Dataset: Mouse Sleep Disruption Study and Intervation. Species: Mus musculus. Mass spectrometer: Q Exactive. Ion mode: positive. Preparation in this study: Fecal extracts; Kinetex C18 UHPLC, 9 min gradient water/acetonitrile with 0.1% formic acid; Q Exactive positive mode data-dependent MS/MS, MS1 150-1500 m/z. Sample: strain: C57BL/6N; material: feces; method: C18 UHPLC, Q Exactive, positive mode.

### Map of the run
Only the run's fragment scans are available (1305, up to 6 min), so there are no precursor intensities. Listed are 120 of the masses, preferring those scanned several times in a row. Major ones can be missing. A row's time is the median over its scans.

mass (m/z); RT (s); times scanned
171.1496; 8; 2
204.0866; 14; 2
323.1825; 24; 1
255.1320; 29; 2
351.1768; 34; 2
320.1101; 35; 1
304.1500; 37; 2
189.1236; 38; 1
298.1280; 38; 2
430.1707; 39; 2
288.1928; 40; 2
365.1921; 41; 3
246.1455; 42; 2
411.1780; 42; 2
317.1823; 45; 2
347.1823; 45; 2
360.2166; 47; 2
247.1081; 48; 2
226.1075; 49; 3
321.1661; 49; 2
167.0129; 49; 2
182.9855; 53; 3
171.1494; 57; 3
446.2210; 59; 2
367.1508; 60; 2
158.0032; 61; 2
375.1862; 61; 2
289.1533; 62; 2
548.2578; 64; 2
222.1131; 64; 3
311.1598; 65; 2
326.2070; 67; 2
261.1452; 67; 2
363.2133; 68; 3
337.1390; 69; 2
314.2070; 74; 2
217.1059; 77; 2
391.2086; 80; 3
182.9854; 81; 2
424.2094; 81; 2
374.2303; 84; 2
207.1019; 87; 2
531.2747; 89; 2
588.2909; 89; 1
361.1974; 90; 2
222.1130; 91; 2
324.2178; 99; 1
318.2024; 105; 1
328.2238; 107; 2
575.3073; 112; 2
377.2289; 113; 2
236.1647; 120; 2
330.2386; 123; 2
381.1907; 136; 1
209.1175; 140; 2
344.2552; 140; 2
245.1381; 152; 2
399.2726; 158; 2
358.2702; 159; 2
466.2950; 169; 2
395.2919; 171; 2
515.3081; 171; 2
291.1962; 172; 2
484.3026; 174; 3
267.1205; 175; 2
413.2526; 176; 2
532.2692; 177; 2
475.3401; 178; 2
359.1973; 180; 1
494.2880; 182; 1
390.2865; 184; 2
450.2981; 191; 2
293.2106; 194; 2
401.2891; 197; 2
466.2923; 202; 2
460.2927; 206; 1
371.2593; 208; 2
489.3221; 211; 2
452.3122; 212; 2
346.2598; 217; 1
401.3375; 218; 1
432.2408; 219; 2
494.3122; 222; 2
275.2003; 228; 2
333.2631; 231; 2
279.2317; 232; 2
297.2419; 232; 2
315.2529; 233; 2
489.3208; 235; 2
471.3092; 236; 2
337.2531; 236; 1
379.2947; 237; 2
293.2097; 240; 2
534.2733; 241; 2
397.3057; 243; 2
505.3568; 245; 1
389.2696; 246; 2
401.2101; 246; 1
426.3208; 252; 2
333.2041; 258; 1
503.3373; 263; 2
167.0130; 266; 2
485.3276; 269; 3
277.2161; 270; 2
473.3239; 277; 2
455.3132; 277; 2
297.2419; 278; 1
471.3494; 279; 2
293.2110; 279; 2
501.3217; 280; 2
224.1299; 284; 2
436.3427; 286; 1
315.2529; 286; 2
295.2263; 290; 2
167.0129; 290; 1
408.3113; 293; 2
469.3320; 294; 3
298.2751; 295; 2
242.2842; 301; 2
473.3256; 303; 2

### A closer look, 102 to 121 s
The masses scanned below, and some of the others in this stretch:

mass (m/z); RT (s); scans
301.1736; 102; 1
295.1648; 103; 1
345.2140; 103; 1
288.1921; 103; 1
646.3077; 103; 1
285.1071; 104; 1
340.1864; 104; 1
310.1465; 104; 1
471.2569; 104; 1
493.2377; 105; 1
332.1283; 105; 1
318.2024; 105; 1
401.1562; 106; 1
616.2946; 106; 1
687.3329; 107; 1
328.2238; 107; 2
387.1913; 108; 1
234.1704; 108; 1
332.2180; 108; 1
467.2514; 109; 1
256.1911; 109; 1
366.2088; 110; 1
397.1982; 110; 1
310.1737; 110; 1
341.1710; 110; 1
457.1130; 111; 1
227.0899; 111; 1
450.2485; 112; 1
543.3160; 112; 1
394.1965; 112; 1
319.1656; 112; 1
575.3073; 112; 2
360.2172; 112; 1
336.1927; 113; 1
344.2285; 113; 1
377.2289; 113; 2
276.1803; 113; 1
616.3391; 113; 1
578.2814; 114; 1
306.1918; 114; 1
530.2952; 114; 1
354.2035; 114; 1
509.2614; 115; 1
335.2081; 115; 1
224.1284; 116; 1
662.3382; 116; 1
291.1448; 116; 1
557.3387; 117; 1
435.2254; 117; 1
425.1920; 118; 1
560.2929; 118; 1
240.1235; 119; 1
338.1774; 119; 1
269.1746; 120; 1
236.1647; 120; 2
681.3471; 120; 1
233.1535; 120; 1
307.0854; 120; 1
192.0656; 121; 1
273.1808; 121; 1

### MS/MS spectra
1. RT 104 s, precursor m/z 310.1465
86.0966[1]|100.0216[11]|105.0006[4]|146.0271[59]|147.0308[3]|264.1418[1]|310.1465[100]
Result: Ranked ion formulas (unconfirmed): C16H24NO3S+, score 0.89. The first would be C16H23NO3S as [M+H]+. Under C16H24NO3S+: peaks explained: 146.0271 C5H8NO2S+, 105.0006 C3H5O2S+, 100.0216 C4H6NS+. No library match.

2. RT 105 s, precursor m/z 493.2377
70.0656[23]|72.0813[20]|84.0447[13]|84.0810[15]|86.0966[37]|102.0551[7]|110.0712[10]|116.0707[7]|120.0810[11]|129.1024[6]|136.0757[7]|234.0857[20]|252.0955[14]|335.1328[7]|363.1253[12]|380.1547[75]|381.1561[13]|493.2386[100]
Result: Ion formula probably C20H34N6NaO7+. Confidence 0.66.
Assigned peaks:
  493.2386 precursor
  234.0857 C9H13N3NaO3+
  136.0757 C8H10NO+
  129.1024 C6H13N2O+
  120.0810 C8H10N+
  116.0707 C5H10NO2+
  110.0712 C5H8N3+
  102.0551 C4H8NO2+
  86.0966 C5H12N+
  84.0810 C5H10N+
  84.0447 C4H6NO+
  72.0813 C4H10N+
  70.0656 C4H8N+

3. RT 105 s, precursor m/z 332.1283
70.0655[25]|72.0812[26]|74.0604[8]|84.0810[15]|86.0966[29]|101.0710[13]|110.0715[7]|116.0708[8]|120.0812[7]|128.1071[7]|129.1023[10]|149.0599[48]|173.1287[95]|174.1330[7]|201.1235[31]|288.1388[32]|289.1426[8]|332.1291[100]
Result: Mass differences fit CO2 to 288.1388. Small ions: 120.0812 C8H10N+, 116.0708 C5H10NO2+, 101.0710 C4H9N2O+, 86.0966 C5H12N+, 84.0810 C5H10N+, 74.0604 C3H8NO+, 72.0812 C4H10N+, 70.0655 C4H8N+. Often a marker: 86.0966 (leucine or isoleucine immonium), 84.0810 (lysine or pipecolate immonium), 70.0655 (proline immonium); isomers are possible. Ranked ion formulas (unconfirmed): C13H22N3O5S+, score 0.11. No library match.

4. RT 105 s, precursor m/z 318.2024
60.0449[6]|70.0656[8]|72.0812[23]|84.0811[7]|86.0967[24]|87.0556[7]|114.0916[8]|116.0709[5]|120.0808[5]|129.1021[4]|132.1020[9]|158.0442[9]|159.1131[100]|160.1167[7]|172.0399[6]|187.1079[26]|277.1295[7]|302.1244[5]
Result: C14H28N3O5+; most likely C14H27N3O5 as [M+H]+. No structure assigned. Confidence 0.95. Likely class: Carboxylic acids and derivatives.
Ranked candidates for C14H27N3O5 [M+H]+:
  Ser-Val-Ile, CCC(C)C(NC(=O)C(NC(=O)C(N)CO)C(C)C)C(=O)O (0.20)
  Ser-Val-Leu, CC(C)CC(NC(=O)C(NC(=O)C(N)CO)C(C)C)C(=O)O (0.15)
  Ser-Leu-Val, CC(C)CC(NC(=O)C(N)CO)C(=O)NC(C(=O)O)C(C)C (0.07)
  other (0.58)
Assigned peaks:
  187.1079 C8H15N2O3+
  172.0399 C10H6NO2+
  159.1131 C7H15N2O2+
  158.0442 C6H8NO4+
  132.1020 C6H14NO2+
  120.0808 C8H10N+
  116.0709 C5H10NO2+
  114.0916 C6H12NO+
  87.0556 C3H7N2O+
  86.0967 C5H12N+
  84.0811 C5H10N+
  72.0812 C4H10N+
  70.0656 C4H8N+
  60.0449 C2H6NO+

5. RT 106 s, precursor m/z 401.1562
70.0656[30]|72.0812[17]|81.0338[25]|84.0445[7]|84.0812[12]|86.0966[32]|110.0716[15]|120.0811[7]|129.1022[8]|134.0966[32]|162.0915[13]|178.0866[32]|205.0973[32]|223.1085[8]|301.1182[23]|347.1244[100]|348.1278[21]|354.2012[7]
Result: Mass differences fit 3 H2O to 347.1244. Ranked ion formulas (unconfirmed): C17H25N2O9+, score 0.62. The first would be C17H24N2O9 as [M+H]+. Under C17H25N2O9+: peaks explained: 347.1244 C17H19N2O6+, 301.1182 C16H17N2O4+, 223.1085 C11H15N2O3+, 205.0973 C11H13N2O2+, 178.0866 C10H12NO2+, 162.0915 C10H12NO+, 134.0966 C9H12N+, 129.1022 C6H13N2O+, 120.0811 C8H10N+, 86.0966 C5H12N+, 84.0812 C5H10N+, 84.0445 C4H6NO+, 81.0338 C5H5O+, 72.0812 C4H10N+, 70.0656 C4H8N+. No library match.

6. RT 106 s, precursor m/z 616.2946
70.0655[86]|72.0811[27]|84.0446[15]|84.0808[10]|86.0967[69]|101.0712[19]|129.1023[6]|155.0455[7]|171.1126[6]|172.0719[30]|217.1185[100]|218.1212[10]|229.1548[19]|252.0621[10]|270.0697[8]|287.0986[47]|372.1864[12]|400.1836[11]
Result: C25H42N7O11+; most likely C25H41N7O11 as [M+H]+. No structure assigned. A better scan would help confirm this. Confidence 0.89.
Assigned peaks:
  229.1548 C11H21N2O3+
  172.0719 C6H10N3O3+
  171.1126 C8H15N2O2+
  155.0455 C6H7N2O3+
  129.1023 C6H13N2O+
  101.0712 C4H9N2O+
  86.0967 C5H12N+
  84.0808 C5H10N+
  84.0446 C4H6NO+
  72.0811 C4H10N+
  70.0655 C4H8N+

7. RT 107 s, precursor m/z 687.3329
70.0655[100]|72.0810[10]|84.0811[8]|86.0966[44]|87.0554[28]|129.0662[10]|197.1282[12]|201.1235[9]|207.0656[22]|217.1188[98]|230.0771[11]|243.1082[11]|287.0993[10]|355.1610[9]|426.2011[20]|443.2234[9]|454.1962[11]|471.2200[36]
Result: C28H47N8O12+; most likely C28H46N8O12 as [M+H]+. No structure assigned. Confidence 0.84. Likely class: Polypeptides.
Assigned peaks:
  454.1962 C19H28N5O8+
  426.2011 C18H28N5O7+
  230.0771 C8H12N3O5+
  201.1235 C9H17N2O3+
  197.1282 C10H17N2O2+
  129.0662 C5H9N2O2+
  87.0554 C3H7N2O+
  86.0966 C5H12N+
  84.0811 C5H10N+
  72.0810 C4H10N+
  70.0655 C4H8N+

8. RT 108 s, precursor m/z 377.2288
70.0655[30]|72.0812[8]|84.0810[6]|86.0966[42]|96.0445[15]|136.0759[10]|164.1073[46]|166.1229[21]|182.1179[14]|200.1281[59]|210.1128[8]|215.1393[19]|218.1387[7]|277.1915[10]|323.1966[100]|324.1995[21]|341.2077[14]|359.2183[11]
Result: C17H33N2O7+; most likely C17H32N2O7 as [M+H]+. No structure assigned. Confidence 0.90. Likely class: Carboxylic acids and derivatives.
Assigned peaks:
  359.2183 C17H31N2O6+
  341.2077 C17H29N2O5+
  323.1966 C17H27N2O4+
  277.1915 C16H25N2O2+
  218.1387 C10H20NO4+
  215.1393 C10H19N2O3+
  200.1281 C10H18NO3+
  182.1179 C10H16NO2+
  166.1229 C10H16NO+
  164.1073 C10H14NO+
  136.0759 C8H10NO+
  96.0445 C5H6NO+
  86.0966 C5H12N+
  84.0810 C5H10N+
  72.0812 C4H10N+
  70.0655 C4H8N+

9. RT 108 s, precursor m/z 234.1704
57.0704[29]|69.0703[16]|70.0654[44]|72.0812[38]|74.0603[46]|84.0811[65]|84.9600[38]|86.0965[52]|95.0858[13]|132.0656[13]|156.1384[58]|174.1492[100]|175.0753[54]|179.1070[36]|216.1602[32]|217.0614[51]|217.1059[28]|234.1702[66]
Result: C11H24NO4+; most likely C11H23NO4 as [M+H]+. No structure assigned. Confidence 0.78.
Ranked candidates for C11H23NO4 [M+H]+:
  COC(=O)C(NCC(C)(CO)CO)C(C)C (0.16)
  other (0.84)
Assigned peaks:
  234.1702 precursor
  216.1602 C11H22NO3+
  174.1492 C9H20NO2+
  156.1384 C9H18NO+
  132.0656 C5H10NO3+
  95.0858 C7H11+
  86.0965 C5H12N+
  84.0811 C5H10N+
  74.0603 C3H8NO+
  72.0812 C4H10N+
  70.0654 C4H8N+
  69.0703 C5H9+
  57.0704 C4H9+

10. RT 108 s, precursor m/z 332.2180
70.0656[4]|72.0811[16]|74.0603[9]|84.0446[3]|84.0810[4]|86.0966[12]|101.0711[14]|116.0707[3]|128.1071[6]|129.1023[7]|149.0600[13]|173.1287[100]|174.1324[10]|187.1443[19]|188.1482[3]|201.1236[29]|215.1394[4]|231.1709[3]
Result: C15H30N3O5+; most likely C15H29N3O5 as [M+H]+. No structure assigned. Confidence 0.98. Likely class: Carboxylic acids and derivatives.
Ranked candidates for C15H29N3O5 [M+H]+:
  Thr-Val-Ile, CCC(C)C(NC(=O)C(NC(=O)C(N)C(C)O)C(C)C)C(=O)O (0.19)
  Thr-Val-Leu, CC(C)CC(NC(=O)C(NC(=O)C(N)C(C)O)C(C)C)C(=O)O (0.17)
  other (0.64)
Assigned peaks:
  215.1394 C10H19N2O3+
  201.1236 C9H17N2O3+
  187.1443 C9H19N2O2+
  173.1287 C8H17N2O2+
  149.0600 C9H9O2+
  129.1023 C6H13N2O+
  128.1071 C7H14NO+
  101.0711 C4H9N2O+
  86.0966 C5H12N+
  74.0603 C3H8NO+
  72.0811 C4H10N+
  70.0656 C4H8N+

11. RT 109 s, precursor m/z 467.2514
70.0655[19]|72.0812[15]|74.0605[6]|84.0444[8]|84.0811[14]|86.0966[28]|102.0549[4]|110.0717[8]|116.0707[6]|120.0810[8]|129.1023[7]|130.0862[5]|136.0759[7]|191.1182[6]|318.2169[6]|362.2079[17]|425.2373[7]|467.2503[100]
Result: Ion formula probably C22H35N4O7+. Confidence 0.72.
Assigned peaks:
  467.2503 precursor
  425.2373 C20H33N4O6+
  362.2079 C19H28N3O4+
  318.2169 C18H28N3O2+
  191.1182 C11H15N2O+
  136.0759 C8H10NO+
  130.0862 C6H12NO2+
  129.1023 C6H13N2O+
  120.0810 C8H10N+
  116.0707 C5H10NO2+
  110.0717 C5H8N3+
  102.0549 C4H8NO2+
  86.0966 C5H12N+
  84.0811 C5H10N+
  84.0444 C4H6NO+
  74.0605 C3H8NO+
  72.0812 C4H10N+
  70.0655 C4H8N+

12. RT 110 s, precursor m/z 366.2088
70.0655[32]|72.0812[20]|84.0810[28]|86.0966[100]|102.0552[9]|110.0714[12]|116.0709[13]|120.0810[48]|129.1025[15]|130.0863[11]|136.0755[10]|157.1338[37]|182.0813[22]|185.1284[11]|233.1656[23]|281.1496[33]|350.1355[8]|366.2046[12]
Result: Ion formula probably C14H33NNaO8+. This ion alone may not settle the call. Confidence 0.83.
Assigned peaks:
  182.0813 C9H12NO3+
  136.0755 C8H10NO+
  130.0863 C6H12NO2+
  120.0810 C8H10N+
  116.0709 C5H10NO2+
  102.0552 C4H8NO2+
  86.0966 C5H12N+
  84.0810 C5H10N+
  72.0812 C4H10N+
  70.0655 C4H8N+

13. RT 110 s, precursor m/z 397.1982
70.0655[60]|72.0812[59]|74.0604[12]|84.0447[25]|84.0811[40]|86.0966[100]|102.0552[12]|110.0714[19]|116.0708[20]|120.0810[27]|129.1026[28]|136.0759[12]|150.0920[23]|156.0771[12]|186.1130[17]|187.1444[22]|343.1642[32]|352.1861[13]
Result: C19H29N2O7+; most likely C19H28N2O7 as [M+H]+. No structure assigned. A better scan would help confirm this. Confidence 0.84.
Assigned peaks:
  343.1642 C19H23N2O4+
  187.1444 C9H19N2O2+
  186.1130 C9H16NO3+
  150.0920 C9H12NO+
  136.0759 C8H10NO+
  129.1026 C6H13N2O+
  120.0810 C8H10N+
  116.0708 C5H10NO2+
  102.0552 C4H8NO2+
  86.0966 C5H12N+
  84.0811 C5H10N+
  84.0447 C4H6NO+
  74.0604 C3H8NO+
  72.0812 C4H10N+
  70.0655 C4H8N+

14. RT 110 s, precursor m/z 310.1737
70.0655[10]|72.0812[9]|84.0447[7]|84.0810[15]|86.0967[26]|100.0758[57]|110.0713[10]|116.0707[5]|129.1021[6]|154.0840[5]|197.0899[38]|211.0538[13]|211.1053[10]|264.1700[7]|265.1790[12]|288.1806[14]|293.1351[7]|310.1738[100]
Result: Ion formula probably C13H25N3NaO4+. Confidence 0.59.
Assigned peaks:
  310.1738 precursor
  264.1700 C12H23N3NaO2+
  211.1053 C8H16N2NaO3+
  197.0899 C7H14N2NaO3+
  154.0840 C6H13NNaO2+
  129.1021 C6H13N2O+
  116.0707 C5H10NO2+
  110.0713 C5H8N3+
  100.0758 C5H10NO+
  86.0967 C5H12N+
  84.0810 C5H10N+
  84.0447 C4H6NO+
  72.0812 C4H10N+
  70.0655 C4H8N+

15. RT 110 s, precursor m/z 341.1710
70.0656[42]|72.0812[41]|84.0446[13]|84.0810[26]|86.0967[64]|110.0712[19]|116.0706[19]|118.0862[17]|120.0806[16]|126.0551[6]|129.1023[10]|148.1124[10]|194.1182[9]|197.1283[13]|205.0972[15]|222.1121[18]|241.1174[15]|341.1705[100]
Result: C16H25N2O6+; most likely C16H24N2O6 as [M+H]+. No structure assigned. Confidence 0.70.
Ranked candidates for C16H24N2O6 [M+H]+:
  Miridesap, O=C(O)C1CCCN1C(=O)CCCCC(=O)N1CCCC1C(=O)O (0.11)
  other (0.89)
Assigned peaks:
  341.1705 precursor
  241.1174 C11H17N2O4+
  222.1121 C12H16NO3+
  205.0972 C11H13N2O2+
  197.1283 C10H17N2O2+
  194.1182 C11H16NO2+
  148.1124 C10H14N+
  129.1023 C6H13N2O+
  126.0551 C6H8NO2+
  120.0806 C8H10N+
  118.0862 C5H12NO2+
  116.0706 C5H10NO2+
  86.0967 C5H12N+
  84.0810 C5H10N+
  84.0446 C4H6NO+
  72.0812 C4H10N+
  70.0656 C4H8N+

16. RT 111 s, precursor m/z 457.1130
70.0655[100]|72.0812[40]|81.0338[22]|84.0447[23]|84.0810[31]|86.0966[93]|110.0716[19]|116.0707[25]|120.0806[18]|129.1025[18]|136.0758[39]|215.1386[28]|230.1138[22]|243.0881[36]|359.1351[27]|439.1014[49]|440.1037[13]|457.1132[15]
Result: [M+H]+ of C17H21N4O9P; best candidate, uncertain: flavin mononucleotide, Cc1cc2nc3c(O)nc(=O)nc-3n(CC(O)C(O)C(O)COP(=O)(O)O)c2cc1C. Confidence 0.61. Likely class: Pteridines and derivatives.
Ranked candidates for C17H21N4O9P [M+H]+:
  flavin mononucleotide, Cc1cc2nc3c(O)nc(=O)nc-3n(CC(O)C(O)C(O)COP(=O)(O)O)c2cc1C (0.61)
  Cc1cc2nc3c(=O)[nH]c(=O)nc-3n(CC(O)C(OP(=O)(O)O)C(O)CO)c2cc1C (0.14)
  Cc1cc2nc3c(=O)[nH]c(=O)nc-3n(CC(O)C(O)C(CO)OP(=O)(O)O)c2cc1C (0.09)
  Cc1ccc2c(nc3c(=O)[nH]c(=O)nc-3n2CC(O)C(O)C(O)COP(=O)(O)O)c1C (0.06)
  Cc1cc2nc3c(=O)n(P(=O)(O)O)c(=O)nc-3n(CC(O)C(O)C(O)CO)c2cc1C (0.05)
  other (0.05)
Assigned peaks:
  457.1132 precursor
  439.1014 C17H20N4O8P+
  359.1351 C17H19N4O5+
  230.1138 C9H16N3O4+
  136.0758 C8H10NO+
  129.1025 C6H13N2O+
  120.0806 C8H10N+
  116.0707 C5H10NO2+
  110.0716 C5H8N3+
  86.0966 C5H12N+
  84.0810 C5H10N+
  84.0447 C4H6NO+
  81.0338 C5H5O+
  72.0812 C4H10N+
  70.0655 C4H8N+

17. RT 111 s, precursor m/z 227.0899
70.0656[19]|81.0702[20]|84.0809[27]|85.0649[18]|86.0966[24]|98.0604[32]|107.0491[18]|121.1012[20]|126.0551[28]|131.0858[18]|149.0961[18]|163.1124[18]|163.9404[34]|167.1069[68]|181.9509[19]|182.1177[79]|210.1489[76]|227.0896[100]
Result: Small ions: 121.1012 C9H13+, 84.0809 C5H10N+, 81.0702 C6H9+, 70.0656 C4H8N+. Often a marker: 84.0809 (lysine or pipecolate immonium), 70.0656 (proline immonium); isomers are possible. No formula scored well. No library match.

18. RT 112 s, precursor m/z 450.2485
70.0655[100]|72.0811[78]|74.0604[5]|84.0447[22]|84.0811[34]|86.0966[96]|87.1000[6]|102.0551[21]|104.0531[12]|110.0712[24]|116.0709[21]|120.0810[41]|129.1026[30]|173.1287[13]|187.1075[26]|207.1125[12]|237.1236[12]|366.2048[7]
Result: Small ions: 120.0810 C8H10N+, 116.0709 C5H10NO2+, 102.0551 C4H8NO2+, 86.0966 C5H12N+, 84.0811 C5H10N+, 84.0447 C4H6NO+, 74.0604 C3H8NO+, 72.0811 C4H10N+, 70.0655 C4H8N+. Often a marker: 120.0810 (phenylalanine immonium), 86.0966 (leucine or isoleucine immonium), 84.0811 (lysine or pipecolate immonium); isomers are possible. No formula scored well. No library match.

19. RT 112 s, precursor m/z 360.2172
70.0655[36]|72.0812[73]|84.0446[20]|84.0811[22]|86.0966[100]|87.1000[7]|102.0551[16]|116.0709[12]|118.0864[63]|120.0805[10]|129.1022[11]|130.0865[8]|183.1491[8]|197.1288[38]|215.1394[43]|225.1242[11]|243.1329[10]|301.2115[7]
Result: Small ions: 120.0805 C8H10N+, 118.0864 C5H12NO2+, 116.0709 C5H10NO2+, 102.0551 C4H8NO2+, 86.0966 C5H12N+, 84.0811 C5H10N+, 84.0446 C4H6NO+, 72.0812 C4H10N+, 70.0655 C4H8N+. Often a marker: 86.0966 (leucine or isoleucine immonium), 84.0811 (lysine or pipecolate immonium), 84.0446 (glutamate or glutamine fragment); isomers are possible. No formula scored well. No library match.

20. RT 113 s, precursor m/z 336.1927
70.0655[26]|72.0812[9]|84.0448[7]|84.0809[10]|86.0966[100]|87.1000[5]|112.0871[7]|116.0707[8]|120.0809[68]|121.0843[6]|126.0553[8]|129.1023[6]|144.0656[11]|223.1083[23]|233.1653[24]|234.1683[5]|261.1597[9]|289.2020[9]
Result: [M+H]+ of C17H25N3O4; a weak lead is Leu-Phe-Gly, CC(C)CC(N)C(=O)NC(Cc1ccccc1)C(=O)NCC(=O)O or something close to it. Confidence 0.52.
Ranked candidates for C17H25N3O4 [M+H]+:
  Leu-Phe-Gly, CC(C)CC(N)C(=O)NC(Cc1ccccc1)C(=O)NCC(=O)O (0.38)
  Ile-Phe-Gly, CCC(C)C(N)C(=O)NC(Cc1ccccc1)C(=O)NCC(=O)O (0.07)
  other (0.55)
Assigned peaks:
  261.1597 C15H21N2O2+
  233.1653 C14H21N2O+
  223.1083 C11H15N2O3+
  144.0656 C6H10NO3+
  129.1023 C6H13N2O+
  126.0553 C6H8NO2+
  120.0809 C8H10N+
  116.0707 C5H10NO2+
  112.0871 C5H10N3+
  86.0966 C5H12N+
  84.0809 C5H10N+
  84.0448 C4H6NO+
  72.0812 C4H10N+
  70.0655 C4H8N+

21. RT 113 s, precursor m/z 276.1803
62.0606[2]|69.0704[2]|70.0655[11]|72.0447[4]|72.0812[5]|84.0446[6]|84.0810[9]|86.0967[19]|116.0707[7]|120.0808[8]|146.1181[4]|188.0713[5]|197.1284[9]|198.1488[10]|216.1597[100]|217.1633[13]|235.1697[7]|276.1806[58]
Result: C13H26NO5+; most likely C13H25NO5 as [M+H]+. No structure assigned. Confidence 0.84.
Assigned peaks:
  276.1806 precursor
  216.1597 C11H22NO3+
  198.1488 C11H20NO2+
  146.1181 C7H16NO2+
  120.0808 C8H10N+
  116.0707 C5H10NO2+
  86.0967 C5H12N+
  84.0810 C5H10N+
  84.0446 C4H6NO+
  72.0812 C4H10N+
  72.0447 C3H6NO+
  70.0655 C4H8N+

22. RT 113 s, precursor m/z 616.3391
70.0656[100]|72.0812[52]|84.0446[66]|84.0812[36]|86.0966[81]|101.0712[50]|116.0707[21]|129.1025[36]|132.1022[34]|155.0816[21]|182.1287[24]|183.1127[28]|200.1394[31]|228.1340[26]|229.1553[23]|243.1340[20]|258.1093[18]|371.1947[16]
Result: Small ions: 116.0707 C5H10NO2+, 101.0712 C4H9N2O+, 86.0966 C5H12N+, 84.0812 C5H10N+, 84.0446 C4H6NO+, 72.0812 C4H10N+, 70.0656 C4H8N+. Often a marker: 86.0966 (leucine or isoleucine immonium), 84.0812 (lysine or pipecolate immonium), 84.0446 (glutamate or glutamine fragment); isomers are possible. No formula scored well. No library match.

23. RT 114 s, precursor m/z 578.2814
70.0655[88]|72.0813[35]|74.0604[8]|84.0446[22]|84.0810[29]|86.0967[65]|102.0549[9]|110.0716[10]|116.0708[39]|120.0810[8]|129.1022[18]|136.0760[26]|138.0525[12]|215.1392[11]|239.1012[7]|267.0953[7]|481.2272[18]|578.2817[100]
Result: C25H41N5NaO9+; most likely C25H41N5O9 as [M+Na]+. No structure assigned. A better scan would help confirm this. Confidence 0.85.
Assigned peaks:
  578.2817 precursor
  239.1012 C9H16N2NaO4+
  215.1392 C10H19N2O3+
  138.0525 C5H9NNaO2+
  136.0760 C8H10NO+
  129.1022 C6H13N2O+
  120.0810 C8H10N+
  116.0708 C5H10NO2+
  110.0716 C5H8N3+
  102.0549 C4H8NO2+
  86.0967 C5H12N+
  84.0810 C5H10N+
  84.0446 C4H6NO+
  74.0604 C3H8NO+
  72.0813 C4H10N+
  70.0655 C4H8N+

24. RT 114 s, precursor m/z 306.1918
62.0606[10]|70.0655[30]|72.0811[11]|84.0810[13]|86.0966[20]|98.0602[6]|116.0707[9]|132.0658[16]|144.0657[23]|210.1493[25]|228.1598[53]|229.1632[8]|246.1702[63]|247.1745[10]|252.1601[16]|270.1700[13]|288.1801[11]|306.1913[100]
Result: C14H28NO6+; most likely C14H27NO6 as [M+H]+. No structure assigned. Confidence 0.87.
Assigned peaks:
  306.1913 precursor
  288.1801 C14H26NO5+
  270.1700 C14H24NO4+
  252.1601 C14H22NO3+
  246.1702 C12H24NO4+
  228.1598 C12H22NO3+
  210.1493 C12H20NO2+
  144.0657 C6H10NO3+
  132.0658 C5H10NO3+
  116.0707 C5H10NO2+
  98.0602 C5H8NO+
  86.0966 C5H12N+
  84.0810 C5H10N+
  72.0811 C4H10N+
  70.0655 C4H8N+
  62.0606 C2H8NO+

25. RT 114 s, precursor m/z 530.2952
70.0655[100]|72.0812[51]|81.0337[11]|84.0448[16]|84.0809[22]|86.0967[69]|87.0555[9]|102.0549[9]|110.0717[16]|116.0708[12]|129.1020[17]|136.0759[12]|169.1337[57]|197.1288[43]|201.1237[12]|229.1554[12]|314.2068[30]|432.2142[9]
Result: Small ions: 116.0708 C5H10NO2+, 102.0549 C4H8NO2+, 87.0555 C3H7N2O+, 86.0967 C5H12N+, 84.0809 C5H10N+, 84.0448 C4H6NO+, 72.0812 C4H10N+, 70.0655 C4H8N+. Often a marker: 86.0967 (leucine or isoleucine immonium), 84.0809 (lysine or pipecolate immonium), 84.0448 (glutamate or glutamine fragment); isomers are possible. No formula scored well. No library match.

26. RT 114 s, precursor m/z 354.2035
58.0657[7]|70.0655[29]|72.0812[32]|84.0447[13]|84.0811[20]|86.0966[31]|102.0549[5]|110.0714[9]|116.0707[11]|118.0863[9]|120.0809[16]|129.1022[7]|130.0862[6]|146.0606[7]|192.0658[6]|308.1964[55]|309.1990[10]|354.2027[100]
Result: Ion formula probably C17H28N3O5+. This ion alone may not settle the call. Confidence 0.84.
Assigned peaks:
  354.2027 precursor
  308.1964 C16H26N3O3+
  192.0658 C10H10NO3+
  146.0606 C9H8NO+
  130.0862 C6H12NO2+
  129.1022 C6H13N2O+
  120.0809 C8H10N+
  118.0863 C5H12NO2+
  116.0707 C5H10NO2+
  110.0714 C5H8N3+
  102.0549 C4H8NO2+
  86.0966 C5H12N+
  84.0811 C5H10N+
  84.0447 C4H6NO+
  72.0812 C4H10N+
  70.0655 C4H8N+
  58.0657 C3H8N+

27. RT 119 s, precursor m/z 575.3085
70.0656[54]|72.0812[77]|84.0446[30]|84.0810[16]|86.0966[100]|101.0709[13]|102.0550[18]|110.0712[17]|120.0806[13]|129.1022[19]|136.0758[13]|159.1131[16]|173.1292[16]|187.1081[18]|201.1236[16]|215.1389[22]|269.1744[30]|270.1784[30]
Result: Small ions: 120.0806 C8H10N+, 102.0550 C4H8NO2+, 101.0709 C4H9N2O+, 86.0966 C5H12N+, 84.0810 C5H10N+, 84.0446 C4H6NO+, 72.0812 C4H10N+, 70.0656 C4H8N+. Often a marker: 86.0966 (leucine or isoleucine immonium), 84.0810 (lysine or pipecolate immonium), 84.0446 (glutamate or glutamine fragment); isomers are possible. No formula scored well. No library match.

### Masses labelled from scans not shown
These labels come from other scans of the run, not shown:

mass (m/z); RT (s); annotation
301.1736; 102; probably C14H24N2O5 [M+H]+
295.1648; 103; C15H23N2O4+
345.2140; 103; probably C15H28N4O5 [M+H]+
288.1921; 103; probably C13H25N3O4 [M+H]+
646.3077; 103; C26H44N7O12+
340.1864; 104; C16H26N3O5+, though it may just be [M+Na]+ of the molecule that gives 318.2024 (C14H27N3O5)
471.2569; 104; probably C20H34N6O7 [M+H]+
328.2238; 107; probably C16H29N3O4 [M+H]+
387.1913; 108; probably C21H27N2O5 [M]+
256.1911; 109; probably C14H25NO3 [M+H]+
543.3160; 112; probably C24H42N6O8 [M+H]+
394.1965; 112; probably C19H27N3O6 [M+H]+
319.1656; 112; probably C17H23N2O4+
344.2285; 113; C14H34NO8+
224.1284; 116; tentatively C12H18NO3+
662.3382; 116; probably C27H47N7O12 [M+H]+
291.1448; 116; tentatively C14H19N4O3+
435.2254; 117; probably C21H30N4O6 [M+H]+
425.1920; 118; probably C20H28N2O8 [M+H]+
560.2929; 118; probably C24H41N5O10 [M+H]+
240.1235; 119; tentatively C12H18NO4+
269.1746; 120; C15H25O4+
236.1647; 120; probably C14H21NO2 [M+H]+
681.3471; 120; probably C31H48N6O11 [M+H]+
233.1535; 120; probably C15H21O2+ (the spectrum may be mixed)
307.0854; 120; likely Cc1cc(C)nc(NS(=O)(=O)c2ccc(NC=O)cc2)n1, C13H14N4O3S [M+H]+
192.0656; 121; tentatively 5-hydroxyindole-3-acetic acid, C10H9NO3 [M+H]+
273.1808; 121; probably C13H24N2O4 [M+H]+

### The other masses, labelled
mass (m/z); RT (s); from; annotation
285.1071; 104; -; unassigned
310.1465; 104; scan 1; unassigned
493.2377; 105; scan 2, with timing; probably [M+Na]+ of the molecule that gives 471.2569 (C20H34N6O7)
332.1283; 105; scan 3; unassigned
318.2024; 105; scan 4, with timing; probably [M+NH4]+ of the molecule that gives 301.1736 (C14H24N2O5)
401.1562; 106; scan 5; unassigned
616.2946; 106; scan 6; probably C25H41N7O11 [M+H]+
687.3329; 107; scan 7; probably C28H46N8O12 [M+H]+
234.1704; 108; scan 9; probably C11H23NO4 [M+H]+
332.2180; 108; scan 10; probably C15H29N3O5 [M+H]+
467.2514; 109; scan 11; tentatively C22H35N4O7+
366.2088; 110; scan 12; tentatively C14H33NNaO8+
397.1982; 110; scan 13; probably C19H28N2O7 [M+H]+
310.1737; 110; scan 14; tentatively C13H25N3NaO4+
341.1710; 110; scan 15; probably C16H24N2O6 [M+H]+
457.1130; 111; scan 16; tentatively flavin mononucleotide, C17H21N4O9P [M+H]+
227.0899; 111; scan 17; unassigned
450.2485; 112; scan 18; unassigned
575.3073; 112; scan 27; unassigned
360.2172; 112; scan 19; unassigned
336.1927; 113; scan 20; tentatively Leu-Phe-Gly or an isomer, C17H25N3O4 [M+H]+
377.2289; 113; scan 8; probably C17H32N2O7 [M+H]+
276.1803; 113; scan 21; probably C13H25NO5 [M+H]+
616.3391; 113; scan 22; unassigned
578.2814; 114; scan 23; probably C25H41N5O9 [M+Na]+
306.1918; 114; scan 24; probably C14H27NO6 [M+H]+
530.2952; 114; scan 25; unassigned
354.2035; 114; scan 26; tentatively C17H28N3O5+
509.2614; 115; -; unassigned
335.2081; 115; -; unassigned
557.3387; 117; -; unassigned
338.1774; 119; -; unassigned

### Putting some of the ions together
- At 102 s, 2 masses probably come from one molecule, C14H24N2O5: 301.1736 [M+H]+ and 318.2024 [M+NH4]+.
- At 104 s, 2 masses probably come from one molecule, C20H34N6O7: 471.2569 [M+H]+ and 493.2377 [M+Na]+.